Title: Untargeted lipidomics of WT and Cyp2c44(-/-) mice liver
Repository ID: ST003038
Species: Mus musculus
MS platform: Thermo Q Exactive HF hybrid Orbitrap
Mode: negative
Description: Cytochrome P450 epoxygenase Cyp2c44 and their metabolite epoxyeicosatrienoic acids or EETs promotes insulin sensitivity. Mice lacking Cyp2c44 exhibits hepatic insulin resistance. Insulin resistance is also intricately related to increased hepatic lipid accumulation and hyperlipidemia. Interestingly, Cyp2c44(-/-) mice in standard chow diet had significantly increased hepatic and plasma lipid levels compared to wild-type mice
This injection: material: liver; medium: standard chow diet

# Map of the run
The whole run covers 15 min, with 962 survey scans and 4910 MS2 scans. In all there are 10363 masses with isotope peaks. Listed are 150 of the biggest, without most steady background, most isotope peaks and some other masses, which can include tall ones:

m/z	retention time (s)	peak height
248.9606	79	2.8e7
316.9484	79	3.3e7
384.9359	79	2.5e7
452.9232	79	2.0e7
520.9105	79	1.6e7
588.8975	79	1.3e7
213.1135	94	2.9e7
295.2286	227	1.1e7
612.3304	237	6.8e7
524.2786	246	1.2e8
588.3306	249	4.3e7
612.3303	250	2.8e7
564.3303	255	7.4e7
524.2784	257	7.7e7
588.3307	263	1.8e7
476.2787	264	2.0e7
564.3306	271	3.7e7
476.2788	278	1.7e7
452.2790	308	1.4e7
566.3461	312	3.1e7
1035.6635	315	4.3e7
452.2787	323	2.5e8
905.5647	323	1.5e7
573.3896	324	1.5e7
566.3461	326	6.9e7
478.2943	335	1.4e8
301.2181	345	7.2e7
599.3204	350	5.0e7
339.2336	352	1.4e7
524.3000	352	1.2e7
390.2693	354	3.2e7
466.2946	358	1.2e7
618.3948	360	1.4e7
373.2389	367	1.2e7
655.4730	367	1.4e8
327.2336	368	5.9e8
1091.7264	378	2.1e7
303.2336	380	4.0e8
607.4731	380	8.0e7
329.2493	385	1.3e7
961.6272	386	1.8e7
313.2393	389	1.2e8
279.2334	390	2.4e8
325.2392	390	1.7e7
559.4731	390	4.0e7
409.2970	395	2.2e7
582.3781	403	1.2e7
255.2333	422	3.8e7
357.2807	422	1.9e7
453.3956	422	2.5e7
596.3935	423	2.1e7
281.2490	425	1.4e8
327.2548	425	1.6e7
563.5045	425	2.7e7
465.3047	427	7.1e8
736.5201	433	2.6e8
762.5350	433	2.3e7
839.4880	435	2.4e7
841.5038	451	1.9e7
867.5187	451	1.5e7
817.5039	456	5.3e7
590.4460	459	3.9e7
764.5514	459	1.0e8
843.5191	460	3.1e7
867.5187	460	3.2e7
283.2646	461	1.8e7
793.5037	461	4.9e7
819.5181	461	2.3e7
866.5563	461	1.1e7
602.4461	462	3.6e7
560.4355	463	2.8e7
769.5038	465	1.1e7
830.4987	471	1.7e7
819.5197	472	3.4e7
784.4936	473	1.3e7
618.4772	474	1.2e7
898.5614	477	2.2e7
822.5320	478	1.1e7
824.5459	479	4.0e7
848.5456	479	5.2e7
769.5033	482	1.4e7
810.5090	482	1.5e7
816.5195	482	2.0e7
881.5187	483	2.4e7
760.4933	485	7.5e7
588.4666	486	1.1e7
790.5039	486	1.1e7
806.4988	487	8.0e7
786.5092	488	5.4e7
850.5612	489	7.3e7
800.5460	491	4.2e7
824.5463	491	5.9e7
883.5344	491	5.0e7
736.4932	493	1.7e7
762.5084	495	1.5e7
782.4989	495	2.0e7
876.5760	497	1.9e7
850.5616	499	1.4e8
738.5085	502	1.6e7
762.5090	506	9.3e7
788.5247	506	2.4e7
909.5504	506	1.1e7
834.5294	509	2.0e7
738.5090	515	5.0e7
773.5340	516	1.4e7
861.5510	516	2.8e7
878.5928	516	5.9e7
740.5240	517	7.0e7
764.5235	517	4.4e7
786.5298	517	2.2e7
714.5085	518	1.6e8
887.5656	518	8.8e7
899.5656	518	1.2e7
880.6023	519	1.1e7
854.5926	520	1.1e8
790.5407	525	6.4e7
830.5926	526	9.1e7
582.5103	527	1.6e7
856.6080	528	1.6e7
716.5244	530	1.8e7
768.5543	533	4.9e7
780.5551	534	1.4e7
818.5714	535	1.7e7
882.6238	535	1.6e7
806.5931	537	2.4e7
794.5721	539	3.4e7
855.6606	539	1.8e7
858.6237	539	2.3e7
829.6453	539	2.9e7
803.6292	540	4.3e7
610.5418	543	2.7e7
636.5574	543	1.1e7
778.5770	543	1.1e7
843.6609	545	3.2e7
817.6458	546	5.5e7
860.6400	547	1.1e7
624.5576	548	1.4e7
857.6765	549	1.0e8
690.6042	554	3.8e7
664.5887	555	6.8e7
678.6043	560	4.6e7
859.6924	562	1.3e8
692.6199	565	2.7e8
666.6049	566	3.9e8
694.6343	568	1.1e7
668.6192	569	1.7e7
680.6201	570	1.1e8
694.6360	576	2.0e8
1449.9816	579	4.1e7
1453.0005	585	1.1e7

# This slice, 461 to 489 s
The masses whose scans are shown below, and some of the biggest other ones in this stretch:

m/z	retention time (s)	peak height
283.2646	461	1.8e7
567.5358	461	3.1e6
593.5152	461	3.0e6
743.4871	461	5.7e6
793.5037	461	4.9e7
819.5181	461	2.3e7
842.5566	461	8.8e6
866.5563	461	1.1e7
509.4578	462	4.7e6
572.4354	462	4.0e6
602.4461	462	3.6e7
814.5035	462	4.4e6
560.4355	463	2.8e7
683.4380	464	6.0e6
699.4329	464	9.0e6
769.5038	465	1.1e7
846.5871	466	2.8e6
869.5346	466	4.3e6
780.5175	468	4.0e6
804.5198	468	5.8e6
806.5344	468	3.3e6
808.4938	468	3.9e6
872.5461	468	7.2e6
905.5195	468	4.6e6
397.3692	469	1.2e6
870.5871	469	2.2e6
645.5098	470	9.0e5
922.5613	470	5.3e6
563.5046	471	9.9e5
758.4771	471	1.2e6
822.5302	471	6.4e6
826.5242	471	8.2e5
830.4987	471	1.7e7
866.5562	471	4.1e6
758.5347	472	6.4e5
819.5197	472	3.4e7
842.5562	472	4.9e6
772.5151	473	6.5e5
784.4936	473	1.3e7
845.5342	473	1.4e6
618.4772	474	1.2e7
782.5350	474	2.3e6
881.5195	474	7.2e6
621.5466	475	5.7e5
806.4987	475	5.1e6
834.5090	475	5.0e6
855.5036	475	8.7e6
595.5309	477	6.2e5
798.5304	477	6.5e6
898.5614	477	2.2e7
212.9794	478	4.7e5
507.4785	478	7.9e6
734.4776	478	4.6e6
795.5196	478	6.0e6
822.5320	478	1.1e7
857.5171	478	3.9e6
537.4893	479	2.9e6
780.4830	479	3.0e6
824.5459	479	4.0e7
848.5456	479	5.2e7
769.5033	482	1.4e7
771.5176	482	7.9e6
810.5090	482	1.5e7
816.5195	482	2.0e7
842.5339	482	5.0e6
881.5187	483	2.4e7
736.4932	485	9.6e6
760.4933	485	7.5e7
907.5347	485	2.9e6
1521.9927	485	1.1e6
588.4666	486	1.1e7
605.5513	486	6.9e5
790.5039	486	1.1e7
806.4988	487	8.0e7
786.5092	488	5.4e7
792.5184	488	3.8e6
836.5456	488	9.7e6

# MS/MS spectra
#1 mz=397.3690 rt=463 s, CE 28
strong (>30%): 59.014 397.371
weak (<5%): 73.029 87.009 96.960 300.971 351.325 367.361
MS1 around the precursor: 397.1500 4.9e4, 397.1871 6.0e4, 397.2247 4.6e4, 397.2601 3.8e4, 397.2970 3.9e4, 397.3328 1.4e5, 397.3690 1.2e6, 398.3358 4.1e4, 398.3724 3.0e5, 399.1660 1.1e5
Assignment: Ion formula C25H49O3-; adduct and structure open. Likely class: Fatty Acyls.
Annotated peaks:
- 59.014: C2H3O2-
- 73.029: C3H5O2-
- 397.371: precursor

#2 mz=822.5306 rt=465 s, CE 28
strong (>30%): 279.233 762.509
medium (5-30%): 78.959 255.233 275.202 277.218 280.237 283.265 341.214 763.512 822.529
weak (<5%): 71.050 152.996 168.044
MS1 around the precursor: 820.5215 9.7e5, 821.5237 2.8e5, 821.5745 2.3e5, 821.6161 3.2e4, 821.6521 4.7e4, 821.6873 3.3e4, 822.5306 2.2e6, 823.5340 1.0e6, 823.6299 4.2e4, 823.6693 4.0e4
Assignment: [M+HCOO]- of PC 36:6, C44H76NO8P (rule-based lipid annotation).
Annotated peaks:
- 71.050: C4H7O-
- 78.959: O3P-
- 152.996: C3H6O5P-
- 168.044: C4H11NO4P-
- 255.233: C16H31O2-
- 275.202: C18H27O2-
- 277.218: C18H29O2-
- 279.233: C18H31O2-
- 283.265: C18H35O2-
- 341.214: C22H29O3-
- 762.509: C43H73NO8P-
- 822.529: precursor

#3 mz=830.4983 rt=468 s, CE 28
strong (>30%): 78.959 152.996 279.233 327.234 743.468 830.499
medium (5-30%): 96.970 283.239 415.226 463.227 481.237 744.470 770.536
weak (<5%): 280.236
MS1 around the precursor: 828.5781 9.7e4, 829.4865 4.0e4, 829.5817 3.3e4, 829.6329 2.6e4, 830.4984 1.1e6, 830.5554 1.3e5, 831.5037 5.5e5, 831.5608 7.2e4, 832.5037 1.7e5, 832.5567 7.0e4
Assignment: [M-H]- of PS 18:2_22:6, C46H74NO10P (rule-based lipid annotation).
Annotated peaks:
- 78.959: O3P-
- 96.970: H2O4P-
- 152.996: C3H6O5P-
- 279.233: C18H31O2-
- 327.234: C22H31O2-
- 415.226: C21H36O6P-
- 463.227: C25H36O6P-
- 481.237: C25H38O7P-
- 743.468: C43H68O8P-
- 830.499: precursor

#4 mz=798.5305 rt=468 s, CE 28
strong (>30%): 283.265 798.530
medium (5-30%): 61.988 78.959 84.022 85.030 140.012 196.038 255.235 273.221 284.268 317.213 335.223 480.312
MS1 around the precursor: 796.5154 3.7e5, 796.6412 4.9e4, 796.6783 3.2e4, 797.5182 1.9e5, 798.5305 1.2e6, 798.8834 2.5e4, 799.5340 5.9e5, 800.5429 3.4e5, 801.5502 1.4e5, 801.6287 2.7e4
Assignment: Likely the lipid PE 38:4;O2 (C43H78NO10P, [M-H]-).
Annotated peaks:
- 78.959: O3P-
- 85.030: C4H5O2-
- 140.012: C2H7NO4P-
- 196.038: C5H11NO5P-
- 283.265: C18H35O2-
- 317.213: C20H29O3-
- 335.223: C20H31O4-
- 480.312: C23H47NO7P-
- 798.530: precursor

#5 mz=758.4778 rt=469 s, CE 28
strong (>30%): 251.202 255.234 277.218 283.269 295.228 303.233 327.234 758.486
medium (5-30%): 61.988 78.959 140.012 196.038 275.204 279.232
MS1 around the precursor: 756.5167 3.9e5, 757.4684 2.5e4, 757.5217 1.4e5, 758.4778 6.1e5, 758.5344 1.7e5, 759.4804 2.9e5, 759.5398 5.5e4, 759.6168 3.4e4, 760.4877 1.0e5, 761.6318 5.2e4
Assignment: Lipid: PE 38:8 (C43H70NO8P, [M-H]-). Only the total of carbons and double bonds is known.
Annotated peaks:
- 78.959: O3P-
- 140.012: C2H7NO4P-
- 196.038: C5H11NO5P-
- 251.202: C16H27O2-
- 255.234: C16H31O2-
- 277.218: C18H29O2-
- 279.232: C18H31O2-
- 295.228: C18H31O3-
- 303.233: C20H31O2-
- 327.234: C22H31O2-
- 758.486: precursor

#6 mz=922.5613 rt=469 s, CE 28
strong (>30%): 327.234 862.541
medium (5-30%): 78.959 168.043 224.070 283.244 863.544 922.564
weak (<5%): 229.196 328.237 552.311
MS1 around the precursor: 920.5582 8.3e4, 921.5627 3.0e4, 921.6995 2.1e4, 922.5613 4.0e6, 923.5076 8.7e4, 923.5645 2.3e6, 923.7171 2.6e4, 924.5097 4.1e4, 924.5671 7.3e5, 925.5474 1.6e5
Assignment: Lipid: PC 22:6_22:6 (C52H80NO8P, [M+HCOO]-). Chain lengths come from the fragments; sn-positions and double-bond positions are open.
Annotated peaks:
- 78.959: O3P-
- 168.043: C4H11NO4P-
- 224.070: C7H15NO5P-
- 283.244: C21H31-
- 327.234: C22H31O2-
- 862.541: C51H77NO8P-
- 922.564: precursor

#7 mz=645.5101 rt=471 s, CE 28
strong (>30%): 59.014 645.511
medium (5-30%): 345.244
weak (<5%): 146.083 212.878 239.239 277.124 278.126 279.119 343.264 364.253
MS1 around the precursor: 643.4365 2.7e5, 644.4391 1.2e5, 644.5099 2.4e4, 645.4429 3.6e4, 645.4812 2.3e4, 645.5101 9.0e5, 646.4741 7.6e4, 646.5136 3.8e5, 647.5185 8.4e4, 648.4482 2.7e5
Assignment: Ion formula probably C40H69O6-.
Annotated peaks:
- 59.014: C2H3O2-
- 239.239: C16H31O-
- 345.244: C22H33O3-
- 645.511: precursor

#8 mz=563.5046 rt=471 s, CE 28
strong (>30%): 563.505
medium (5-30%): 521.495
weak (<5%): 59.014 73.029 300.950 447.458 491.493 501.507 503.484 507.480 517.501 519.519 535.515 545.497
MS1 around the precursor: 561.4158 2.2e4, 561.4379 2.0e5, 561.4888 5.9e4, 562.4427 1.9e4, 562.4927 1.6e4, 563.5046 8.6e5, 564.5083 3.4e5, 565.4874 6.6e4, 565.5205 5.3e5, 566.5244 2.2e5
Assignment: Ion formula C36H67O4-; adduct and structure open.
Annotated peaks:
- 59.014: C2H3O2-
- 73.029: C3H5O2-
- 447.458: C31H59O-
- 503.484: C34H63O2-
- 507.480: C33H63O3-
- 517.501: C35H65O2-
- 521.495: C34H65O3-
- 545.497: C36H65O3-
- 563.505: precursor

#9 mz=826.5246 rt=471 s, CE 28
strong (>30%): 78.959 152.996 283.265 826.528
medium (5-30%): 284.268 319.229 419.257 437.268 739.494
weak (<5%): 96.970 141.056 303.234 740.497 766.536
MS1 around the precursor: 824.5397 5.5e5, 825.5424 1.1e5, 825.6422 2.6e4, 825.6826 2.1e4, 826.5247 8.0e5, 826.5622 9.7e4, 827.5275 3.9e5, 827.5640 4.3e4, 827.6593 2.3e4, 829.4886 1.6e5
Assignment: Ion formula C44H77NO11P-; adduct and structure open.
Annotated peaks:
- 78.959: O3P-
- 96.970: H2O4P-
- 152.996: C3H6O5P-
- 283.265: C18H35O2-
- 303.234: C20H31O2-
- 319.229: C20H31O3-
- 419.257: C21H40O6P-
- 437.268: C21H42O7P-
- 739.494: C41H72O9P-
- 826.528: precursor

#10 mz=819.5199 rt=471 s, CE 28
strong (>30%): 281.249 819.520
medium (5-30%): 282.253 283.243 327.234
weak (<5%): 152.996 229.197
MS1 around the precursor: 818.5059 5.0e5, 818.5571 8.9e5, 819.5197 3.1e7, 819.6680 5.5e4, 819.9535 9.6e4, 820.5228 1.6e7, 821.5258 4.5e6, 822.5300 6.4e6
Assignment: phosphatidylglycerol (or its isomer BMP); PG 18:1_22:6; C46H77O10P; [M-H]-.
Annotated peaks:
- 152.996: C3H6O5P-
- 281.249: C18H33O2-
- 283.243: C21H31-
- 327.234: C22H31O2-
- 819.520: precursor

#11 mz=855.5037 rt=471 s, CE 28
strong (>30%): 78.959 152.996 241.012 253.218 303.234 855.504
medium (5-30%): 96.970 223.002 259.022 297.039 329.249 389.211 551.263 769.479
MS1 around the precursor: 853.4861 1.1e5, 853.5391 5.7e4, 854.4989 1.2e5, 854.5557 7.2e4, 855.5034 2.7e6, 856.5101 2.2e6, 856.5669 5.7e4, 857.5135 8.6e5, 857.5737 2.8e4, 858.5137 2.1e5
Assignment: PI 16:1_20:4, C45H77O13P, [M-H]-; phosphatidylinositol by its class-specific fragments.
Annotated peaks:
- 78.959: O3P-
- 96.970: H2O4P-
- 152.996: C3H6O5P-
- 223.002: C6H8O7P-
- 241.012: C6H10O8P-
- 253.218: C16H29O2-
- 259.022: C6H12O9P-
- 297.039: C9H14O9P-
- 303.234: C20H31O2-
- 329.249: C22H33O2-
- 389.211: C19H34O6P-
- 551.263: C25H44O11P-
- 855.504: precursor

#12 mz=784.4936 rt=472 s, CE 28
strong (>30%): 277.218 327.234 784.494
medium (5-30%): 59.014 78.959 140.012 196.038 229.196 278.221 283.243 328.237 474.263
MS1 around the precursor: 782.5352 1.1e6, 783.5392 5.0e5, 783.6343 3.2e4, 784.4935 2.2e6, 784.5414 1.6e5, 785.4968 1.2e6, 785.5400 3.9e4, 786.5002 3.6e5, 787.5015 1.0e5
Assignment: Level 3: PE 18:3_22:6 | C45H72NO8P | [M-H]-.
Annotated peaks:
- 59.014: C2H3O2-
- 78.959: O3P-
- 140.012: C2H7NO4P-
- 196.038: C5H11NO5P-
- 229.196: C17H25-
- 277.218: C18H29O2-
- 283.243: C21H31-
- 327.234: C22H31O2-
- 474.263: C23H41NO7P-
- 784.494: precursor

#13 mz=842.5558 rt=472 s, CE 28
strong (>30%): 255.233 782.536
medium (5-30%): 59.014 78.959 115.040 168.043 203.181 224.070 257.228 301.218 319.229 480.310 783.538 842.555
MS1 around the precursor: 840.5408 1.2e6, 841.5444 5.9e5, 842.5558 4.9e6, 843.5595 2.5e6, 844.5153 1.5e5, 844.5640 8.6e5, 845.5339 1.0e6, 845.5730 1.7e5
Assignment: Likely formula C44H80NO9P ([M+HCOO]-, ion C45H81NO11P-).
Annotated peaks:
- 59.014: C2H3O2-
- 78.959: O3P-
- 115.040: C5H7O3-
- 168.043: C4H11NO4P-
- 203.181: C15H23-
- 224.070: C7H15NO5P-
- 255.233: C16H31O2-
- 257.228: C19H29-
- 301.218: C20H29O2-
- 319.229: C20H31O3-
- 480.310: C23H47NO7P-
- 782.536: C43H77NO9P-
- 842.555: precursor

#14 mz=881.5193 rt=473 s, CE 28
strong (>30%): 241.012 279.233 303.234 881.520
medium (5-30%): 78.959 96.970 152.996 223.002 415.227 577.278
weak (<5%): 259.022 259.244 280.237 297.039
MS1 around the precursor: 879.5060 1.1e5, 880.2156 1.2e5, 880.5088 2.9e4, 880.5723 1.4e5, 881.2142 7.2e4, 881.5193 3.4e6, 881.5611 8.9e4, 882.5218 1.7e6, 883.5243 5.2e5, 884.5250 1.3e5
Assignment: Level 3: PI 18:2_20:4 | C47H79O13P | [M-H]-. Double-bond positions are not determined.
Annotated peaks:
- 78.959: O3P-
- 96.970: H2O4P-
- 152.996: C3H6O5P-
- 223.002: C6H8O7P-
- 241.012: C6H10O8P-
- 259.022: C6H12O9P-
- 259.244: C19H31-
- 279.233: C18H31O2-
- 297.039: C9H14O9P-
- 303.234: C20H31O2-
- 577.278: C27H46O11P-
- 881.520: precursor

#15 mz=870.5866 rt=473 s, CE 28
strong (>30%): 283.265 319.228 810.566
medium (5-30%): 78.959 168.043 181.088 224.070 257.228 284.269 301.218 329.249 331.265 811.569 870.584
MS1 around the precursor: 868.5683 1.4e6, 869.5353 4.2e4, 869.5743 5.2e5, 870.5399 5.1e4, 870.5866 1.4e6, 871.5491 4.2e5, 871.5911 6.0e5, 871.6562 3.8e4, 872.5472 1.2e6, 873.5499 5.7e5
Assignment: Likely formula C46H84NO9P ([M+HCOO]-, ion C47H85NO11P-). Likely class: Glycerophospholipids.
Annotated peaks:
- 78.959: O3P-
- 168.043: C4H11NO4P-
- 181.088: C10H13O3-
- 224.070: C7H15NO5P-
- 257.228: C19H29-
- 283.265: C18H35O2-
- 301.218: C20H29O2-
- 319.228: C20H31O3-
- 329.249: C22H33O2-
- 331.265: C22H35O2-
- 810.566: C45H81NO9P-
- 870.584: precursor

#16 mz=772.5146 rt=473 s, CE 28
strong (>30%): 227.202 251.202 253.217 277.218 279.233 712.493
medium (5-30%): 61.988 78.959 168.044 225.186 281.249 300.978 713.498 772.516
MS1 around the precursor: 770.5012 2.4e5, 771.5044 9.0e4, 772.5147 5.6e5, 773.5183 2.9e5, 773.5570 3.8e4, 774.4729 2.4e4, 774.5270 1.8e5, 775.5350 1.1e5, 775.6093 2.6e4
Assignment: Fragments are those of a phosphatidylcholine. Mass fits PC 32:3, C40H74NO8P, as [M+HCOO]-.
Annotated peaks:
- 78.959: O3P-
- 168.044: C4H11NO4P-
- 225.186: C14H25O2-
- 227.202: C14H27O2-
- 251.202: C16H27O2-
- 253.217: C16H29O2-
- 277.218: C18H29O2-
- 279.233: C18H31O2-
- 281.249: C18H33O2-
- 712.493: C39H71NO8P-
- 772.516: precursor

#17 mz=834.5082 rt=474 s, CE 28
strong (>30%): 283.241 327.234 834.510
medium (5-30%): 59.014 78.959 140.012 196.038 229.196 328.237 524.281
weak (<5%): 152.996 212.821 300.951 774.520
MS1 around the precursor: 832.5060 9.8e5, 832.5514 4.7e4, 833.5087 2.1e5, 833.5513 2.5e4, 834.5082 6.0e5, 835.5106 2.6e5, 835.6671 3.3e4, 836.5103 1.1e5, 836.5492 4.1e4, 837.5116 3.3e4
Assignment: Elutes with scan 4, and the two masses fit one molecule, C43H78NO10P, as [M-H]- there and [M+Cl]- here. From this scan alone: [M-H]- of PE 22:6_22:6, C49H74NO8P (rule-based lipid annotation).
Annotated peaks:
- 59.014: C2H3O2-
- 78.959: O3P-
- 140.012: C2H7NO4P-
- 196.038: C5H11NO5P-
- 229.196: C17H25-
- 327.234: C22H31O2-
- 524.281: C34H38NO4-
- 834.510: precursor

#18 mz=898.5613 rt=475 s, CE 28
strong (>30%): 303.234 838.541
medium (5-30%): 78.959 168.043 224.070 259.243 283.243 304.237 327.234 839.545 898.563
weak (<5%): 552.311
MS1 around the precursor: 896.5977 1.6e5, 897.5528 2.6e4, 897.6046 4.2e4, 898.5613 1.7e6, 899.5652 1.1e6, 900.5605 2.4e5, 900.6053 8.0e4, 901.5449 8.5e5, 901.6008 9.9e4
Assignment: Lipid: PC 20:4_22:6 (C50H80NO8P, [M+HCOO]-). Double-bond positions are not determined.
Annotated peaks:
- 78.959: O3P-
- 168.043: C4H11NO4P-
- 224.070: C7H15NO5P-
- 259.243: C19H31-
- 283.243: C21H31-
- 303.234: C20H31O2-
- 327.234: C22H31O2-
- 838.541: C49H77NO8P-
- 898.563: precursor

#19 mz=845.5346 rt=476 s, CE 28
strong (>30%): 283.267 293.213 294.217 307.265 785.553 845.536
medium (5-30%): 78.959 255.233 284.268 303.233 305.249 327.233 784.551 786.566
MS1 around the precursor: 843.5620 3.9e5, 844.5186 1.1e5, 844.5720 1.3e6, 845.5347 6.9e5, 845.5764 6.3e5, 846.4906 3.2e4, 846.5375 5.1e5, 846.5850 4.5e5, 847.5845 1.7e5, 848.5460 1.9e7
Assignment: [M-H]- of PG 42:8, C48H79O10P (rule-based lipid annotation). Only the total of carbons and double bonds is known.
Annotated peaks:
- 78.959: O3P-
- 255.233: C16H31O2-
- 293.213: C18H29O3-
- 303.233: C20H31O2-
- 305.249: C20H33O2-
- 307.265: C20H35O2-
- 327.233: C22H31O2-
- 845.536: precursor

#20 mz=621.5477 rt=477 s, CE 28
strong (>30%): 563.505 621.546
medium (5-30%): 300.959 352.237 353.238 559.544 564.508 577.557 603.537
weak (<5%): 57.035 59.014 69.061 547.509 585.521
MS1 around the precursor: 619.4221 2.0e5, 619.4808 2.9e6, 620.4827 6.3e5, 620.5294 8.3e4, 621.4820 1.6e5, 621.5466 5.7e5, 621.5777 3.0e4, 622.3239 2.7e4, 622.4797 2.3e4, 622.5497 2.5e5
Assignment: Likely formula C39H74O5 ([M-H]-, ion C39H73O5-).
Annotated peaks:
- 57.035: C3H5O-
- 547.509: C36H67O3-
- 563.505: C36H67O4-
- 577.557: C38H73O3-
- 603.537: C39H71O4-
- 621.546: precursor

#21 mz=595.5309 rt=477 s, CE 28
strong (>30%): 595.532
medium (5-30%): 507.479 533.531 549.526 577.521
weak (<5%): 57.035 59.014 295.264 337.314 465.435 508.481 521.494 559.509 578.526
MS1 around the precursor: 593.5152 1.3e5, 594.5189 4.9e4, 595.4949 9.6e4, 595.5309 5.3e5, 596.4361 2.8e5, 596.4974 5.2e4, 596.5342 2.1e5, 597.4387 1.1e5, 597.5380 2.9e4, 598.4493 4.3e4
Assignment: Ion formula C37H71O5-; adduct and structure open.
Annotated peaks:
- 57.035: C3H5O-
- 59.014: C2H3O2-
- 295.264: C19H35O2-
- 507.479: C33H63O3-
- 521.494: C34H65O3-
- 533.531: C36H69O2-
- 549.526: C36H69O3-
- 559.509: C37H67O3-
- 577.521: C37H69O4-
- 595.532: precursor

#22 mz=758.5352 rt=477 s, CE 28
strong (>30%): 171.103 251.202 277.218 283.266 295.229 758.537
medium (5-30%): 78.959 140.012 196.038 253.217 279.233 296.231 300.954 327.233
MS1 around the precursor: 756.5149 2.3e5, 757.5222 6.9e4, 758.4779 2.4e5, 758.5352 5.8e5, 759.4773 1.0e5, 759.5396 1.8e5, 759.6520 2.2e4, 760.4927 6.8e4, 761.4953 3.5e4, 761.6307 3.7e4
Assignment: Lipid PE 36:2;O (C41H78NO9P, [M-H]-); chains and positions are not fixed.
Annotated peaks:
- 78.959: O3P-
- 140.012: C2H7NO4P-
- 171.103: C9H15O3-
- 196.038: C5H11NO5P-
- 251.202: C16H27O2-
- 253.217: C16H29O2-
- 277.218: C18H29O2-
- 279.233: C18H31O2-
- 295.229: C18H31O3-
- 327.233: C22H31O2-
- 758.537: precursor

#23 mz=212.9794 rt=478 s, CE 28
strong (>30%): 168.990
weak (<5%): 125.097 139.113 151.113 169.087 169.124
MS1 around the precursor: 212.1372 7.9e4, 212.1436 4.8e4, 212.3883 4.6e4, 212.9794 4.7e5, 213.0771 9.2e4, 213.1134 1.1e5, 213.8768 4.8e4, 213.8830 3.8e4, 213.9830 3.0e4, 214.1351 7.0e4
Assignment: Likely PFBA, O=C(O)C(F)(F)C(F)(F)C(F)(F)F or a close isomer (C4HF7O2, [M-H]-).
Candidates for C4HF7O2 [M-H]-, with the chance of each:
- PFBA, O=C(O)C(F)(F)C(F)(F)C(F)(F)F, p=0.49
- none of these, p=0.51
Annotated peaks:
- 168.990: C3F7-

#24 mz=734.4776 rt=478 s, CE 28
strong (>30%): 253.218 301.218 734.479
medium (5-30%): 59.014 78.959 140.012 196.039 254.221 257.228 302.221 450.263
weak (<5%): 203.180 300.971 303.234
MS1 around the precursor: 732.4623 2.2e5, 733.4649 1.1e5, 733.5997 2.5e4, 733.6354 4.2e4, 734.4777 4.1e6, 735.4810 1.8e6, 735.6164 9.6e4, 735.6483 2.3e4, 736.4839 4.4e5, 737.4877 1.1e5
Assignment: Level 3: PE 16:1_20:5 | C41H70NO8P | [M-H]-.
Annotated peaks:
- 59.014: C2H3O2-
- 78.959: O3P-
- 140.012: C2H7NO4P-
- 196.039: C5H11NO5P-
- 203.180: C15H23-
- 253.218: C16H29O2-
- 257.228: C19H29-
- 301.218: C20H29O2-
- 303.234: C20H31O2-
- 450.263: C21H41NO7P-
- 734.479: precursor

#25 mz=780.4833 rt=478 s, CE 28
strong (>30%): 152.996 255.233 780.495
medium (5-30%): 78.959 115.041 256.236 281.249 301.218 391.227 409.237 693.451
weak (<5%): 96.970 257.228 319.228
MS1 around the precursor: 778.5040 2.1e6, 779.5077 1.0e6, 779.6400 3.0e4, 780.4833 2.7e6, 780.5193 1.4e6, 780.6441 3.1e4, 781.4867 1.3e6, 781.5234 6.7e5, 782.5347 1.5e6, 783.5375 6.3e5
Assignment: Elutes with scan 24, and together they fit one molecule, C41H70NO8P, as [M-H]- there and [M+HCOO]- here. From this scan alone: Fragments are those of a phosphatidylserine. Mass fits PS 16:0_20:5, C42H72NO10P, as [M-H]-. Chain lengths come from the fragments; sn-positions and double-bond positions are open.
Annotated peaks:
- 78.959: O3P-
- 115.041: C5H7O3-
- 152.996: C3H6O5P-
- 255.233: C16H31O2-
- 257.228: C19H29-
- 281.249: C18H33O2-
- 301.218: C20H29O2-
- 319.228: C20H31O3-
- 391.227: C19H36O6P-
- 409.237: C19H38O7P-
- 693.451: C39H66O8P-

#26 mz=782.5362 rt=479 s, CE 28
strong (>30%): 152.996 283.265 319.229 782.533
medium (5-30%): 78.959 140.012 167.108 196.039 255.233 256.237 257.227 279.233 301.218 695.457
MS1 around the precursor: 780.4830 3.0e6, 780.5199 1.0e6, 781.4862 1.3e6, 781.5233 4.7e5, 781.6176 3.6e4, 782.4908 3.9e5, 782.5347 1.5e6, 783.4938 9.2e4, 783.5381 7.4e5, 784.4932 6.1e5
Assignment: Likely the lipid PE 38:4;O (C43H78NO9P, [M-H]-).
Annotated peaks:
- 78.959: O3P-
- 140.012: C2H7NO4P-
- 152.996: C3H6O5P-
- 167.108: C10H15O2-
- 196.039: C5H11NO5P-
- 255.233: C16H31O2-
- 257.227: C19H29-
- 279.233: C18H31O2-
- 283.265: C18H35O2-
- 301.218: C20H29O2-
- 319.229: C20H31O3-
- 782.533: precursor

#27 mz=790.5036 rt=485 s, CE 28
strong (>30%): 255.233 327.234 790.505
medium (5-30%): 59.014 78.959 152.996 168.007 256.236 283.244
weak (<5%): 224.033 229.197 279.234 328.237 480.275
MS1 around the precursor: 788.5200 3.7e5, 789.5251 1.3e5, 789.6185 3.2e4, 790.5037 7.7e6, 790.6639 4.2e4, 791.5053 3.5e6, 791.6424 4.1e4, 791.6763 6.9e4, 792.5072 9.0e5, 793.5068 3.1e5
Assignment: Likely formula C44H74NO9P ([M-H]-, ion C44H73NO9P-). Likely class: Glycerophospholipids.
Candidates for C44H74NO9P [M-H]-, with the chance of each:
- CCC=CCC=CCC=CCC=CCC=CCC=CCCC(=O)OC(COC(=O)CCCCCCCCCCCCCCC)COP(=O)(O)OCCNC=O (in silico), p=0.09
- CCC=CCC=CCC=CCC=CCC=CCC=CCCC(=O)OCC(COP(=O)(O)OCCNC(=O)CCCCCCCCCCCCC)OC(=O)CC, p=0.03
- none of these, p=0.88
Annotated peaks:
- 59.014: C2H3O2-
- 78.959: O3P-
- 152.996: C3H6O5P-
- 168.007: C3H7NO5P-
- 224.033: C6H11NO6P-
- 229.197: C17H25-
- 255.233: C16H31O2-
- 279.234: C18H31O2-
- 283.244: C21H31-
- 327.234: C22H31O2-
- 790.505: precursor

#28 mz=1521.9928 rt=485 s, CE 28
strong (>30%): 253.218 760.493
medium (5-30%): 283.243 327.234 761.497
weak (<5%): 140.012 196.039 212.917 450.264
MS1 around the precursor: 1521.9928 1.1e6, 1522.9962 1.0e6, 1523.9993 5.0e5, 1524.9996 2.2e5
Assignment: Ion formula C86H143N2O16P2-; adduct and structure open. This ion alone may not settle the call. Much of the strong signal is not assigned to this ion.

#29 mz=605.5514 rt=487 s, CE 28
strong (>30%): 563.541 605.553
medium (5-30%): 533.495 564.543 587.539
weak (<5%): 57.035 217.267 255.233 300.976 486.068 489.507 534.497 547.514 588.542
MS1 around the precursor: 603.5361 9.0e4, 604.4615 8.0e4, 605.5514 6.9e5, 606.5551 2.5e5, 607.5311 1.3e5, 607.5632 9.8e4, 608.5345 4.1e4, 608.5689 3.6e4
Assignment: Ion formula probably C39H73O4-. A better scan would help confirm this.
Annotated peaks:
- 489.507: C34H65O-
- 533.495: C35H65O3-
- 563.541: C37H71O3-
- 605.553: precursor

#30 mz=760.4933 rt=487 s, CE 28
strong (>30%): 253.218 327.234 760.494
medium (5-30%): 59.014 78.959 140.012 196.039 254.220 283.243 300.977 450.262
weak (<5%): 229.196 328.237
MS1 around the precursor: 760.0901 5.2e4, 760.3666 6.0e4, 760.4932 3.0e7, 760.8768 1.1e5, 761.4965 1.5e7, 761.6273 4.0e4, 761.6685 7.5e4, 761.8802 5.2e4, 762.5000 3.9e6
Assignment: PE 16:1_22:6, C43H72NO8P, [M-H]-; phosphatidylethanolamine by its class-specific fragments.
Annotated peaks:
- 59.014: C2H3O2-
- 78.959: O3P-
- 140.012: C2H7NO4P-
- 196.039: C5H11NO5P-
- 229.196: C17H25-
- 253.218: C16H29O2-
- 283.243: C21H31-
- 327.234: C22H31O2-
- 450.262: C21H41NO7P-
- 760.494: precursor

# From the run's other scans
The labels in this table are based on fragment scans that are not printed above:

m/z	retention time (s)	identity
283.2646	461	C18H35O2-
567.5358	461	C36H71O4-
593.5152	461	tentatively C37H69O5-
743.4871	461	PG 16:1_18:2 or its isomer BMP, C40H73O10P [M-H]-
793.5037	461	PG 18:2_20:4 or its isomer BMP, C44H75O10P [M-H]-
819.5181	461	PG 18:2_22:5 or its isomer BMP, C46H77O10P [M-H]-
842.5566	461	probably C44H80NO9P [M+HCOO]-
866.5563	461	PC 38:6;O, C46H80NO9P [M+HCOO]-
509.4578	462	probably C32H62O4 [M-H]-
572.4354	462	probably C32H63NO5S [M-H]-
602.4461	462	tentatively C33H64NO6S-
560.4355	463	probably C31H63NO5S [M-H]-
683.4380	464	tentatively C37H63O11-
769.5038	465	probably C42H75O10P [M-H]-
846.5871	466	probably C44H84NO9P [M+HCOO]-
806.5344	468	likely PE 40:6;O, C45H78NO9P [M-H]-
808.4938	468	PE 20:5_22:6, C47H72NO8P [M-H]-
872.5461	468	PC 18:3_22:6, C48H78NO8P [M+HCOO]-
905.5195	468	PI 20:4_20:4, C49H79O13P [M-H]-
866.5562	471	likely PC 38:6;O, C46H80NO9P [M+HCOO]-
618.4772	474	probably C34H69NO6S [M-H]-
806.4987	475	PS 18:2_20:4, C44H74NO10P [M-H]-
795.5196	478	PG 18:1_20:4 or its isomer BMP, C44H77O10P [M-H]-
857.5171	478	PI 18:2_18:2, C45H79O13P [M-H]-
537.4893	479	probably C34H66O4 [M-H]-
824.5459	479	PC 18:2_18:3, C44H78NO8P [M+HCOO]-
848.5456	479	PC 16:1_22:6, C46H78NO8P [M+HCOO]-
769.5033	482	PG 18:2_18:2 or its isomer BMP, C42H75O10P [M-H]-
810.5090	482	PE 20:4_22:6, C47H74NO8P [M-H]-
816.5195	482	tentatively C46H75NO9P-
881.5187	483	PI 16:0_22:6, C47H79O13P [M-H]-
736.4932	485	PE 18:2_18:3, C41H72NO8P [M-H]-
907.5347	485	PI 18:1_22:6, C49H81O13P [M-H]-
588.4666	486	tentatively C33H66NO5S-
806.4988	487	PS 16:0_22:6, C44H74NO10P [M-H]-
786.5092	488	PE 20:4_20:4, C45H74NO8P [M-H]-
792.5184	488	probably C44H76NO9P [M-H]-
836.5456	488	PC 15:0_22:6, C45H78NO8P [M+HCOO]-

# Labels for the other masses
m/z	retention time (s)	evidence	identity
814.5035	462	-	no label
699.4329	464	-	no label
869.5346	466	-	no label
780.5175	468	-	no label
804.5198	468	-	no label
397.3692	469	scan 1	C25H49O3-
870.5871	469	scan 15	probably C46H84NO9P [M+HCOO]-
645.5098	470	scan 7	tentatively C40H69O6-
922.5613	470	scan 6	PC 22:6_22:6, C52H80NO8P [M+HCOO]-
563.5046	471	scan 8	C36H67O4-
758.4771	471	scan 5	PE 38:8, C43H70NO8P [M-H]-
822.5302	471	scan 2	PC 36:6, C44H76NO8P [M+HCOO]-
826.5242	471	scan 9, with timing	C44H77NO11P-, though it may just be [M-H+HCOONa]- of the molecule that gives 758.5347 (PE 36:2;O)
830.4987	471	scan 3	PS 18:2_22:6, C46H74NO10P [M-H]-
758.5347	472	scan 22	PE 36:2;O, C41H78NO9P [M-H]-
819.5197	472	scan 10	PG 18:1_22:6 or its isomer BMP, C46H77O10P [M-H]-
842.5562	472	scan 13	probably C44H80NO9P [M+HCOO]-
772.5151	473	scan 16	PC 32:3, C40H74NO8P [M+HCOO]-
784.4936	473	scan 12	PE 18:3_22:6, C45H72NO8P [M-H]-
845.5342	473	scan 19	PG 42:8 or its isomer BMP, C48H79O10P [M-H]-
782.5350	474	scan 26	likely PE 38:4;O, C43H78NO9P [M-H]-
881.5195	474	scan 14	PI 18:2_20:4, C47H79O13P [M-H]-
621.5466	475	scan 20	probably C39H74O5 [M-H]-
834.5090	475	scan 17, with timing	PE 22:6_22:6, C49H74NO8P [M-H]-, though it may just be [M+Cl]- of the molecule that gives 798.5304 (likely PE 38:4;O2)
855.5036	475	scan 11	PI 16:1_20:4, C45H77O13P [M-H]-
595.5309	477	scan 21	C37H71O5-
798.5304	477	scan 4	likely PE 38:4;O2, C43H78NO10P [M-H]-
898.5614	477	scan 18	PC 20:4_22:6, C50H80NO8P [M+HCOO]-
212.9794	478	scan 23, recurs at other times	likely PFBA or an isomer, C4HF7O2 [M-H]-, usually a lab contaminant (perhaps background, or a peak's tail)
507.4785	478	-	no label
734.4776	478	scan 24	PE 16:1_20:5, C41H70NO8P [M-H]-
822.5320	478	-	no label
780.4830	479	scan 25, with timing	PS 16:0_20:5, C42H72NO10P [M-H]-, though it may just be [M+HCOO]- of the molecule that gives 734.4776 (PE 16:1_20:5)
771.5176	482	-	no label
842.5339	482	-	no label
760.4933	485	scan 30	PE 16:1_22:6, C43H72NO8P [M-H]-
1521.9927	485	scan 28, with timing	probably [2M-H]- of the molecule that gives 760.4933 (PE 16:1_22:6)
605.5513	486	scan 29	tentatively C39H73O4-
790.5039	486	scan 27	probably C44H74NO9P [M-H]-

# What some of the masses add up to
- At 485 s, 2 masses probably come from one molecule, PE 16:1_22:6 (C43H72NO8P): 760.4933 [M-H]- and 1521.9927 [2M-H]-.